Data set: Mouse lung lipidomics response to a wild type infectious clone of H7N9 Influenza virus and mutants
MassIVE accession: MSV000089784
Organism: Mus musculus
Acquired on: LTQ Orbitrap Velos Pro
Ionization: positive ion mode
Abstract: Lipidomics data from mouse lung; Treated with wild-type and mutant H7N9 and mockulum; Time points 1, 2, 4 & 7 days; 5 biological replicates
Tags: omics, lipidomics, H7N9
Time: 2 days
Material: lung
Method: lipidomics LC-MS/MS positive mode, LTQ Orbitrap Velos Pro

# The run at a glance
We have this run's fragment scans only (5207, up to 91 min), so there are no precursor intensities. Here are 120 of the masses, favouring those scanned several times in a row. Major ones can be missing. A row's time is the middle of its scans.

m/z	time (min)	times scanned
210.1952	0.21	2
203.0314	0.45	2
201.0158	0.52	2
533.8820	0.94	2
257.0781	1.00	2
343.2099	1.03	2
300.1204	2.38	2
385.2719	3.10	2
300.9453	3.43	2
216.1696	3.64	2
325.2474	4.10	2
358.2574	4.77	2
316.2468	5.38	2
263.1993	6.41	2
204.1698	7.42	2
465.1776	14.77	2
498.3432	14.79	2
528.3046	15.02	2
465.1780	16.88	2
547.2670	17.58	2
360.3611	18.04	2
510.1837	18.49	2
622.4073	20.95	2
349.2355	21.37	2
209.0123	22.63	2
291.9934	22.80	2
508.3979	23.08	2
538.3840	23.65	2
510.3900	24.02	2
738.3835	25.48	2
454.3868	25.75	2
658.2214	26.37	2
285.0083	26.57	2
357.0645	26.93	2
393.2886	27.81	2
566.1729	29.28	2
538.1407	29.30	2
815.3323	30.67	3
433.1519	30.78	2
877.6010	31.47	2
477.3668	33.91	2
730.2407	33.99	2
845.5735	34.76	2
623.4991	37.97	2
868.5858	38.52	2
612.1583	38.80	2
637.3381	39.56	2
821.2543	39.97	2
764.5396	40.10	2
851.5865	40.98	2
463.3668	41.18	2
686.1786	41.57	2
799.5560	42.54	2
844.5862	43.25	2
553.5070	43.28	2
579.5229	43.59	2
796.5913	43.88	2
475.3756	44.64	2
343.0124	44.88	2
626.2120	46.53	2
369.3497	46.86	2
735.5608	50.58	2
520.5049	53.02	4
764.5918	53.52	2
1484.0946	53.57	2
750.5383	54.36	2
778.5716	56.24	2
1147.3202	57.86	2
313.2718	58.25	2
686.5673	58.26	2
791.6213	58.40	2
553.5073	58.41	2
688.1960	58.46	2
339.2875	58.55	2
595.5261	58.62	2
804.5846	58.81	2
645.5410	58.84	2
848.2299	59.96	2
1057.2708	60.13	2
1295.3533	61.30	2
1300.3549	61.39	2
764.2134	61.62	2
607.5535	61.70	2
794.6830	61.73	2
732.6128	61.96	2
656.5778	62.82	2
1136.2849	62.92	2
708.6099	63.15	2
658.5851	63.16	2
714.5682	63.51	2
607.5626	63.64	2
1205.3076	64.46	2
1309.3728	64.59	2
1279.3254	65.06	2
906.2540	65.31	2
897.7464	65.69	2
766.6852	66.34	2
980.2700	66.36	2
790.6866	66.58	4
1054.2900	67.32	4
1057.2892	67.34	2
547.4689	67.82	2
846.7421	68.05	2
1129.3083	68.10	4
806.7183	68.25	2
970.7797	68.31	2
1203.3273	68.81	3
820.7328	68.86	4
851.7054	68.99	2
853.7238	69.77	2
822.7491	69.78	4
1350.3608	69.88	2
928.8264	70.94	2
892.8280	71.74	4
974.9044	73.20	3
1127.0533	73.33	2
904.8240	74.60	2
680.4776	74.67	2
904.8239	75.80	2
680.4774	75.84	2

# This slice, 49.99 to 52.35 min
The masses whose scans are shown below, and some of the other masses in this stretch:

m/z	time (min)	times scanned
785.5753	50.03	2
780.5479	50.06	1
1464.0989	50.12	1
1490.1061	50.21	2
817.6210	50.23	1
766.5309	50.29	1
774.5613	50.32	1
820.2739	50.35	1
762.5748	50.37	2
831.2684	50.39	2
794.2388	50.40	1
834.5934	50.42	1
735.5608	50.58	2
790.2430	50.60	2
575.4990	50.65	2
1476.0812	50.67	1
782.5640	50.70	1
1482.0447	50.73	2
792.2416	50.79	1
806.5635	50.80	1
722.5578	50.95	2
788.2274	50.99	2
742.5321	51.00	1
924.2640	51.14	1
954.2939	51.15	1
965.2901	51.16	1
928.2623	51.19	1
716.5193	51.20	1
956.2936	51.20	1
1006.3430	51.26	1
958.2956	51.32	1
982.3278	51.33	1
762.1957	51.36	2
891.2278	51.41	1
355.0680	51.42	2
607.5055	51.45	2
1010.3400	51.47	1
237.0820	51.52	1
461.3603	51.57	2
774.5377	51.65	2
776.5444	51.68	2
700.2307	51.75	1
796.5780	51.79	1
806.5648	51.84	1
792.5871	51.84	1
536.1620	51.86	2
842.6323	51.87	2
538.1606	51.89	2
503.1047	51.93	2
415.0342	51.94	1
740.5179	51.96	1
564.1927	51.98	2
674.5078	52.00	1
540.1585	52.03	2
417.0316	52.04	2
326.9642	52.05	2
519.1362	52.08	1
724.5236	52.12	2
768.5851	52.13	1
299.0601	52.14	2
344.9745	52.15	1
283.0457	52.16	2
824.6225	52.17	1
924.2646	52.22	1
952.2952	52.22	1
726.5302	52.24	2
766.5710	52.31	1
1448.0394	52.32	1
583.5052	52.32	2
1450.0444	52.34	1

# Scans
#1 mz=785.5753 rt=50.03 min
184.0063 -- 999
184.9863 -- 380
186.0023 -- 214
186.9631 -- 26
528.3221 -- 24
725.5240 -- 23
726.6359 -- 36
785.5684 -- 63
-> Tentatively the lipid PE 38:4 (C43H78NO8P, [M+NH4]+). (p = 0.59).
Peak formulas, by exact mass:
- m/z 184.9863 C6H4NO4P+•
- m/z 785.5684 C43H82N2O8P+ (precursor)

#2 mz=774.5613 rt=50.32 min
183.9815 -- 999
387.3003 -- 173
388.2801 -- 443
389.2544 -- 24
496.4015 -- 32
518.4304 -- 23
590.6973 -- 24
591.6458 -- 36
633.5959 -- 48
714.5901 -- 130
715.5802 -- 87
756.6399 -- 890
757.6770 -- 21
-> Best ion formula, uncertain: C42H81NO9P+. A better scan would help confirm this. Much of the strong signal is not assigned to this ion.

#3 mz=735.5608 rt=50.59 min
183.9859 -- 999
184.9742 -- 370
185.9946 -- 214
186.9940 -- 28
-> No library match. Ranked ion formulas (unconfirmed): C39H80N2O8P+ 0.45.

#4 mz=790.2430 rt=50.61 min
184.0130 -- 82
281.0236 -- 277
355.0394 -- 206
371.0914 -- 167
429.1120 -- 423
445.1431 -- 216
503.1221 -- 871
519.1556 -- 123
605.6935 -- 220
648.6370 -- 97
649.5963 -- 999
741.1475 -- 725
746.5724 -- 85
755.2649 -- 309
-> Likely siloxane background ion. A better scan would help confirm this. (p = 0.93)

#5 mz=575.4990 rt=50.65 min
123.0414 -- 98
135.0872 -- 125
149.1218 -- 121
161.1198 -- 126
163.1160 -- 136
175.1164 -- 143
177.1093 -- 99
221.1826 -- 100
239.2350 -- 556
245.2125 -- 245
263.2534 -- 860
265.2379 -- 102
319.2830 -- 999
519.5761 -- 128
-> Best ion formula, uncertain: C37H67O4+.

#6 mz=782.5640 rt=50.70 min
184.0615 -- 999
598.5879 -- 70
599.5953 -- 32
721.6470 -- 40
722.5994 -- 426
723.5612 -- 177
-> Best ion formula, uncertain: C44H81NO8P+. A better scan would help confirm this.

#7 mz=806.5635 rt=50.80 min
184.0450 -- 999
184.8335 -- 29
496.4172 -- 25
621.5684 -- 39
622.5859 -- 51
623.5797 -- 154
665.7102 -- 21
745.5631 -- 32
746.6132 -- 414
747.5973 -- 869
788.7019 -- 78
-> Best ion formula, uncertain: C46H81NO8P+. A better scan would help confirm this.

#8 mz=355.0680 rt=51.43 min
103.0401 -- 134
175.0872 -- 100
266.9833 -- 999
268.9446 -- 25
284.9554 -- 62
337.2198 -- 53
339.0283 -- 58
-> Likely siloxane background ion. A better scan would help confirm this. (p = 0.93)

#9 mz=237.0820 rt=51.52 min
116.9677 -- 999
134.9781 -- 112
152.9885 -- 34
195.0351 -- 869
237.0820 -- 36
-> Likely inorganic or metal-containing ion. (p = 0.93)

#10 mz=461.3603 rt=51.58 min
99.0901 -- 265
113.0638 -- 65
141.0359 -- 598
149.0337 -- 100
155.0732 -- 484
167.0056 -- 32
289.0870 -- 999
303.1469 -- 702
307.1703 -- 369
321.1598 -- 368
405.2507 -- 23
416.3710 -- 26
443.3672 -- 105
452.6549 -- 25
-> Best ion formula, uncertain: C29H49O4+. A better scan would help confirm this. Much of the strong signal is not assigned to this ion.

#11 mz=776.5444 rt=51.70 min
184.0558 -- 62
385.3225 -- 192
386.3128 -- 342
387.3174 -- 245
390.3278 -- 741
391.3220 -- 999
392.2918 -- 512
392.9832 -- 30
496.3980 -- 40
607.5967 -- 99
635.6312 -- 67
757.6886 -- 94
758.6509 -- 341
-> Composition C45H77NO7P+; not identified further. (p = 0.93) Class: Glycerophospholipids. The selected precursor is its M+2 isotope peak.

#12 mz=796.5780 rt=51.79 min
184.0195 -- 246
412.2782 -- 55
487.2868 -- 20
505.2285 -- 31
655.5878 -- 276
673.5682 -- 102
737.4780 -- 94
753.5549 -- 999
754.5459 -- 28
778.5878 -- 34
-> Best ion formula, uncertain: C45H83NO8P+. A better scan would help confirm this. Much of the strong signal is not assigned to this ion.

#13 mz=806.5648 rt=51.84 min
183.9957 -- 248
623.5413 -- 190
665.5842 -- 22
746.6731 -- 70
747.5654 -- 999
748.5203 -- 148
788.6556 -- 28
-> C46H81NO8P+; most likely C46H80NO8P as [M+H]+. No structure assigned. A better scan would help confirm this. (p = 0.74).
Peak formulas, by exact mass:
- m/z 623.5413 C45H69N+•
- m/z 747.5654 C45H80O6P+ loss of CHNO2
- m/z 748.5203 C43H75NO7P+ loss of C3H6O

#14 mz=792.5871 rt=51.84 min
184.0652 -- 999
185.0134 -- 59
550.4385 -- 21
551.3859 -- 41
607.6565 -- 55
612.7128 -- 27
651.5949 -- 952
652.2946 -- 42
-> Best ion formula, uncertain: C46H83NO7P+. A better scan would help confirm this.

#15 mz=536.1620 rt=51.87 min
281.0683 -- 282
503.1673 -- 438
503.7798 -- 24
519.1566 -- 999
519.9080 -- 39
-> Likely siloxane background ion. A better scan would help confirm this. (p = 0.93)

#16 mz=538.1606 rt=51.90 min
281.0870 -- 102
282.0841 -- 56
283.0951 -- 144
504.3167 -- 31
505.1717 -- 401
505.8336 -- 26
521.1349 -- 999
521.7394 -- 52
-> Level 4: C17H29N7O11P+.
Peak formulas, by exact mass:
- m/z 521.1349 C17H26N6O11P+ loss of NH3

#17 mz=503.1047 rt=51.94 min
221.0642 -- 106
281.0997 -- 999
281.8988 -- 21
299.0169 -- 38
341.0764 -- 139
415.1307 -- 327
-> Likely siloxane background ion. A better scan would help confirm this. (p = 0.93)

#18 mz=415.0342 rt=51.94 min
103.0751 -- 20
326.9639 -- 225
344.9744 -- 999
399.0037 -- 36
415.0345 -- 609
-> Likely inorganic or metal-containing ion. (p = 0.80)

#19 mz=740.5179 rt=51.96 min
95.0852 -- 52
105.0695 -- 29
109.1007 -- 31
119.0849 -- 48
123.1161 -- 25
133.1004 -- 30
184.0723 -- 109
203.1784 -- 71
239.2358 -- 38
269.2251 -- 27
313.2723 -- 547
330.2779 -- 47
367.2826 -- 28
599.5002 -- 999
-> Composition C41H75NO8P+; not identified further. (p = 1.00). Class: Glycerophospholipids.
Peak formulas, by exact mass:
- m/z 95.0852 C7H11+
- m/z 119.0849 C9H11+
- m/z 184.0723 C5H15NO4P+
- m/z 203.1784 C15H23+
- m/z 313.2723 C19H37O3+
- m/z 330.2779 C22H36NO+
- m/z 599.5002 C39H67O4+

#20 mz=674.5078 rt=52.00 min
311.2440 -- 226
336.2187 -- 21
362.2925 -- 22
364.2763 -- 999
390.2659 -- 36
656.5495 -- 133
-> Tentatively the lipid PE 32:0 (C37H74NO8P, [M+H-H2O]+). (p = 0.50)

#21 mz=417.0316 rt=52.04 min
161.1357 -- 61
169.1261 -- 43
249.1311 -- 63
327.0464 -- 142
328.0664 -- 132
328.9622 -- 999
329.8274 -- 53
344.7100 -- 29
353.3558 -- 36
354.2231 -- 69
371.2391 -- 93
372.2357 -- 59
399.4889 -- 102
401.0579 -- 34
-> Likely inorganic or metal-containing ion. A better scan would help confirm this. (p = 0.78)

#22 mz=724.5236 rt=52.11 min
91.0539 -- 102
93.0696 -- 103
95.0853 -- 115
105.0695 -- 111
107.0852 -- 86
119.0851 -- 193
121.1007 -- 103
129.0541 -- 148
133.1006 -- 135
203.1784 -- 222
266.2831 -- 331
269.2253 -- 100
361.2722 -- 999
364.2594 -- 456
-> Composition C41H75NO7P+; not identified further. (p = 1.00). Class: Glycerophospholipids.
Peak formulas, by exact mass:
- m/z 91.0539 C7H7+
- m/z 93.0696 C7H9+
- m/z 95.0853 C7H11+
- m/z 105.0695 C8H9+
- m/z 107.0852 C8H11+
- m/z 119.0851 C9H11+
- m/z 121.1007 C9H13+
- m/z 129.0541 C6H9O3+
- m/z 133.1006 C10H13+
- m/z 203.1784 C15H23+
- m/z 266.2831 C18H36N+
- m/z 269.2253 C20H29+
- m/z 361.2722 C23H37O3+
- m/z 364.2594 C18H39NO4P+

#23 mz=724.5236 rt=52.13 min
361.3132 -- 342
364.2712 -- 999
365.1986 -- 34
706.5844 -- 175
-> Composition C41H75NO7P+; not identified further. (p = 0.98) Class: Glycerophospholipids. A better scan would help confirm this.

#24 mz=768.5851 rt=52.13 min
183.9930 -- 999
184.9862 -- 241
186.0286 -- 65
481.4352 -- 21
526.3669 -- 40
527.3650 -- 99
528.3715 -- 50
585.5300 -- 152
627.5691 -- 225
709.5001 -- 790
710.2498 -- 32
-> Tentatively the lipid PC 36:2 (C44H84NO8P, [M+H-H2O]+). (p = 0.68).
Peak formulas, by exact mass:
- m/z 184.9862 C6H4NO4P+•
- m/z 627.5691 C42H75O3+

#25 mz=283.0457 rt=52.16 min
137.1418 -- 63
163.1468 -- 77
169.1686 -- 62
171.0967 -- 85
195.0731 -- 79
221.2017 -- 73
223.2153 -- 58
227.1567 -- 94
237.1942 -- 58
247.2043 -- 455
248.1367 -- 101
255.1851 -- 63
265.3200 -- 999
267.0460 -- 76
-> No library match. No confident formula.

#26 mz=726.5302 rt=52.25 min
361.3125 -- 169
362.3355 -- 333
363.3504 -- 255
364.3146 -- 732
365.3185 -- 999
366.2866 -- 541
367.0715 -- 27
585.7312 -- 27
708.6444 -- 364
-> Best ion formula, uncertain: C41H75NO7P+. The selected precursor is its M+2 isotope peak.

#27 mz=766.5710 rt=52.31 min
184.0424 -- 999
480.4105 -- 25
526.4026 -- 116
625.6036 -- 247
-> Best ion formula, uncertain: C44H81NO7P+. (p = 0.78). Class: Glycerophospholipids.
Peak formulas, by exact mass:
- m/z 526.4026 C30H57NO4P+

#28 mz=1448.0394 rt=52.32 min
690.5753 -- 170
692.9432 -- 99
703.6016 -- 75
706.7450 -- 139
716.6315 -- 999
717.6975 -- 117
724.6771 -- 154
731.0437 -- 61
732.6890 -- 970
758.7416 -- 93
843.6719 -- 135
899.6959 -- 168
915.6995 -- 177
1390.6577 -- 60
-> Best ion formula, uncertain: C82H149N2O14P2+. Another ion of the same compound would help confirm this. Much of the strong signal is not assigned to this ion.

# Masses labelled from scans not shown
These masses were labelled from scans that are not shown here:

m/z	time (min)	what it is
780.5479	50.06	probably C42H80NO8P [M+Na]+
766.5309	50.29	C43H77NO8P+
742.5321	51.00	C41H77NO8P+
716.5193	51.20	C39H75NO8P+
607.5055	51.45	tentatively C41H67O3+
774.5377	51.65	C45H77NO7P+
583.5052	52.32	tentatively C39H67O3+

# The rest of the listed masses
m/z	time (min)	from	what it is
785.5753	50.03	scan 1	tentatively PE 38:4, C43H78NO8P [M+NH4]+
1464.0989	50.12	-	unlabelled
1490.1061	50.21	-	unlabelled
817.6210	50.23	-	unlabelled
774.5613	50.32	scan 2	tentatively C42H81NO9P+ (the spectrum may be mixed)
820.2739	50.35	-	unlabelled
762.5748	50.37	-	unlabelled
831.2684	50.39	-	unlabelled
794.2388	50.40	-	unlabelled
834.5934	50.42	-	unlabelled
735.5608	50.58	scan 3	unlabelled
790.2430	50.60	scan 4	probably a siloxane background ion
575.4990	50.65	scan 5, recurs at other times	tentatively C37H67O4+ (perhaps background, or a peak's tail)
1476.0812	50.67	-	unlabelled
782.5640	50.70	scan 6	tentatively C44H81NO8P+
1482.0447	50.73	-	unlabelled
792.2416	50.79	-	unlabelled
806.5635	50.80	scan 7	tentatively C46H81NO8P+
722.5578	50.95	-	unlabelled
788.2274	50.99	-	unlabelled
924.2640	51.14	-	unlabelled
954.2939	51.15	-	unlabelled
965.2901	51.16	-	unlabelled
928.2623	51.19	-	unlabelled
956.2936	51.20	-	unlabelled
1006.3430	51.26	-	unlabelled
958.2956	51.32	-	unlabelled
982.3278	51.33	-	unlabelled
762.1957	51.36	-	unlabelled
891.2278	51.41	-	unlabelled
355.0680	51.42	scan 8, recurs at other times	probably a siloxane background ion (perhaps background, or a peak's tail)
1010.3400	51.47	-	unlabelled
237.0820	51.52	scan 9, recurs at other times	probably an inorganic or metal-containing ion (perhaps background, or a peak's tail)
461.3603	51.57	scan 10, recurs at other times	tentatively C29H49O4+ (the spectrum may be mixed) (perhaps background, or a peak's tail)
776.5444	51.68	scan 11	perhaps an isotope peak of C45H77NO7P+
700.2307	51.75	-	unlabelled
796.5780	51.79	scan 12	tentatively C45H83NO8P+ (the spectrum may be mixed)
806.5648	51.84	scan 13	probably C46H80NO8P [M+H]+
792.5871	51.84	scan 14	tentatively C46H83NO7P+
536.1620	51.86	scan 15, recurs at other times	probably a siloxane background ion (perhaps background, or a peak's tail)
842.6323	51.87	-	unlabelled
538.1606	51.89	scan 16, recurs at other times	C17H29N7O11P+ (perhaps background, or a peak's tail)
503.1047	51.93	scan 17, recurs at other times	probably a siloxane background ion (perhaps background, or a peak's tail)
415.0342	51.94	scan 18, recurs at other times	probably an inorganic or metal-containing ion (perhaps background, or a peak's tail)
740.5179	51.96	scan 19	C41H75NO8P+
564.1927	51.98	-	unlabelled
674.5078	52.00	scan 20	tentatively PE 32:0, C37H74NO8P [M+H-H2O]+
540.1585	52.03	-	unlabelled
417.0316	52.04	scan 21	probably an inorganic or metal-containing ion
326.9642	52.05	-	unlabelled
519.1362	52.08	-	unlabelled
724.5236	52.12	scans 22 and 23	C41H75NO7P+
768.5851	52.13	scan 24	tentatively PC 36:2, C44H84NO8P [M+H-H2O]+
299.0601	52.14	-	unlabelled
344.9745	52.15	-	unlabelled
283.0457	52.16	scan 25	unlabelled
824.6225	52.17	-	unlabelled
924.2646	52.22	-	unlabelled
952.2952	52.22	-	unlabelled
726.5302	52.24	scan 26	perhaps an isotope peak of C41H75NO7P+
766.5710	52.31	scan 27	tentatively C44H81NO7P+
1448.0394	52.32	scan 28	tentatively C82H149N2O14P2+ (the spectrum may be mixed)
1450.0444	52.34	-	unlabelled